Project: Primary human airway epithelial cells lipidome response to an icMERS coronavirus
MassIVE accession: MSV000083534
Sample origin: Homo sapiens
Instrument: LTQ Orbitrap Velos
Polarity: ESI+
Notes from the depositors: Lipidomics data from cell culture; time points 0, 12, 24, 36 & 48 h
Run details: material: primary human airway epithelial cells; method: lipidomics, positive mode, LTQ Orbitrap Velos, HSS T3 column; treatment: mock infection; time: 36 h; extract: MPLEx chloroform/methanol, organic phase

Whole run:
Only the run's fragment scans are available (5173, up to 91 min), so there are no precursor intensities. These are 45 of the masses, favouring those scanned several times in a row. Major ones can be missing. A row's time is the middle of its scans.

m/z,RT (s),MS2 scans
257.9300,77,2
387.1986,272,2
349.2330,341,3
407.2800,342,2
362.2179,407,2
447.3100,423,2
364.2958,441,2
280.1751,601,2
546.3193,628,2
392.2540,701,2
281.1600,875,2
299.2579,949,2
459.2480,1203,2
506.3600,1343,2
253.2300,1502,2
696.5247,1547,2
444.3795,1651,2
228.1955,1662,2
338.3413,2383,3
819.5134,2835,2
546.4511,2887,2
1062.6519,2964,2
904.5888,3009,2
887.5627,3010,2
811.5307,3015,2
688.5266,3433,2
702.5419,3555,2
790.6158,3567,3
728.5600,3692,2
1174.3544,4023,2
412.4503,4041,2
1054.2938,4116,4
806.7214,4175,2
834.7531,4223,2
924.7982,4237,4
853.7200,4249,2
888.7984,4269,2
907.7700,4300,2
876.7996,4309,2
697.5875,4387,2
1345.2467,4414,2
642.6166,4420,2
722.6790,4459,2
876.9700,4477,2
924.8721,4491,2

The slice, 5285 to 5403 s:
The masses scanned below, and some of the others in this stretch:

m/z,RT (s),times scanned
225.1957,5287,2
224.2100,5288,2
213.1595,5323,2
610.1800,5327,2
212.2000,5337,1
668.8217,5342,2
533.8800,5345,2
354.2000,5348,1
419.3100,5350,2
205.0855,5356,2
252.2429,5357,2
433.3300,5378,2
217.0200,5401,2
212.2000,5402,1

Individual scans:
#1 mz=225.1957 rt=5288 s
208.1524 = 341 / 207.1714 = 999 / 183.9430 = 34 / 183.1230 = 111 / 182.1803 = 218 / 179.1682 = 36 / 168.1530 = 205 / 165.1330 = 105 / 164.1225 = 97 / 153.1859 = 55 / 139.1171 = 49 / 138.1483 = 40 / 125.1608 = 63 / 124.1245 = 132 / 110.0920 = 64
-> The ion is C13H25N2O+. A better scan would help confirm this. Much of the strong signal is not assigned to this ion.

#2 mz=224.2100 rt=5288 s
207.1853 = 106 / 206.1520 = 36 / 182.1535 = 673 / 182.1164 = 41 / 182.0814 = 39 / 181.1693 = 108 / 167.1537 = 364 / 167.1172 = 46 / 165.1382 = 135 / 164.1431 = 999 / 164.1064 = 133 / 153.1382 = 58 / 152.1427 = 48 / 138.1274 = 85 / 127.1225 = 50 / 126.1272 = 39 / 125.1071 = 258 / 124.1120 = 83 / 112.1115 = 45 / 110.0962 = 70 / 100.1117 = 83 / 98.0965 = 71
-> Fragments with one fitting formula: 167.1537 C10H19N2+, 165.1382 C10H17N2+, 164.1431 C11H18N+, 153.1382 C9H17N2+, 138.1274 C9H16N+, 125.1071 C7H13N2+, 110.0962 C7H12N+, 100.1117 C6H14N+.

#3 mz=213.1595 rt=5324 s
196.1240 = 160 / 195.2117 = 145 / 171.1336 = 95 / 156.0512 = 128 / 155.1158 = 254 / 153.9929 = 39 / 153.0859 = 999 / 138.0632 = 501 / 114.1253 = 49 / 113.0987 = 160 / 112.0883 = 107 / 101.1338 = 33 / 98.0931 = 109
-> The ion is C11H21N2O2+. A better scan would help confirm this. Much of the strong signal is not assigned to this ion.

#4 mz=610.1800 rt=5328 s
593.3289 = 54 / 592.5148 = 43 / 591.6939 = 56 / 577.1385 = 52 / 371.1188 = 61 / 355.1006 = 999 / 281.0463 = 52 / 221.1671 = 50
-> Reads as siloxane background ion. A better scan would help confirm this. (p = 0.93)

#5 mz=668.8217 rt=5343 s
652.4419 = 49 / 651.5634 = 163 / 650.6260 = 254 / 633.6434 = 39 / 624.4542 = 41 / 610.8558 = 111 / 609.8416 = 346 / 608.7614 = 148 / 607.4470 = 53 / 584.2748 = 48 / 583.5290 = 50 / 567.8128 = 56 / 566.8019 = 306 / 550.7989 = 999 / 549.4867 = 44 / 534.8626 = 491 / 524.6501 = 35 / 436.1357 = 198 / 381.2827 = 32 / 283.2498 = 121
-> Reads as inorganic or metal-containing ion. A better scan would help confirm this. (p = 0.78)

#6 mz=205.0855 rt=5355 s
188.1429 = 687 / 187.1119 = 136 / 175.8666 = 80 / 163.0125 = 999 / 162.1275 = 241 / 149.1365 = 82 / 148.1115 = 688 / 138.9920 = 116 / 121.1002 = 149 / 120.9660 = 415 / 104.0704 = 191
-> Unassigned.

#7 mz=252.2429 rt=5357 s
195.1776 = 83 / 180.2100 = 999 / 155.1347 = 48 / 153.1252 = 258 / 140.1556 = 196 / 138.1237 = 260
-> The ion is C15H30N3+. A better scan would help confirm this. Much of the strong signal is not assigned to this ion.

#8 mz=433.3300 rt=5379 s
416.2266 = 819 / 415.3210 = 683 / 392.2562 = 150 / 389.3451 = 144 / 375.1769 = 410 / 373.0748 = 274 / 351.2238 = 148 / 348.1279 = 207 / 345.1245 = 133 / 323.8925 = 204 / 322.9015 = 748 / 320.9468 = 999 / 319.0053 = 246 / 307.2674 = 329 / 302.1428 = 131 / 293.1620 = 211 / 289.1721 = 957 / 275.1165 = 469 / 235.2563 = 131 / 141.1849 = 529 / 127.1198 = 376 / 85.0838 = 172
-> Tentative composition C27H45O4+. Much of the strong signal is not assigned to this ion.

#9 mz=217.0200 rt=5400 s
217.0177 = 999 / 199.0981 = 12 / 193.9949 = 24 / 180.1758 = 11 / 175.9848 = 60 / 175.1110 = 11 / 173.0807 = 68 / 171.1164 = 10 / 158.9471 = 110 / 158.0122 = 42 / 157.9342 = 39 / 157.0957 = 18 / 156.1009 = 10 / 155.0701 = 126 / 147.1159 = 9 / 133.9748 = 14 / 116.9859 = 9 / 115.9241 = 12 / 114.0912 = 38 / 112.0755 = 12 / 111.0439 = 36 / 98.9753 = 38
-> No confident match or formula.

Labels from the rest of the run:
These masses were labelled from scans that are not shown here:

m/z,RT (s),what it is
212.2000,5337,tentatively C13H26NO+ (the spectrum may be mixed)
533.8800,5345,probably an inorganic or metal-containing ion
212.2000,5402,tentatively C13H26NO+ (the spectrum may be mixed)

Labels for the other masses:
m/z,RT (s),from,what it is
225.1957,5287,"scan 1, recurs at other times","probably C13H25N2O+ (the spectrum may be mixed) (perhaps background, or a peak's tail)"
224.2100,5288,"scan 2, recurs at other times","no label (perhaps background, or a peak's tail)"
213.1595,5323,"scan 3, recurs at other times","probably C11H21N2O2+ (the spectrum may be mixed) (perhaps background, or a peak's tail)"
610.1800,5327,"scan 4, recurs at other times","probably a siloxane background ion (perhaps background, or a peak's tail)"
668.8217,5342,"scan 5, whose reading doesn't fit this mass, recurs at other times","no label (perhaps background, or a peak's tail)"
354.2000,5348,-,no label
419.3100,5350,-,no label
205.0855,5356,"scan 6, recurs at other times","no label (perhaps background, or a peak's tail)"
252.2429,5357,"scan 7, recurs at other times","probably C15H30N3+ (the spectrum may be mixed) (perhaps background, or a peak's tail)"
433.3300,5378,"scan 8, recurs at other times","tentatively C27H45O4+ (the spectrum may be mixed) (perhaps background, or a peak's tail)"
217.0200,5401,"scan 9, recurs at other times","no label (perhaps background, or a peak's tail)"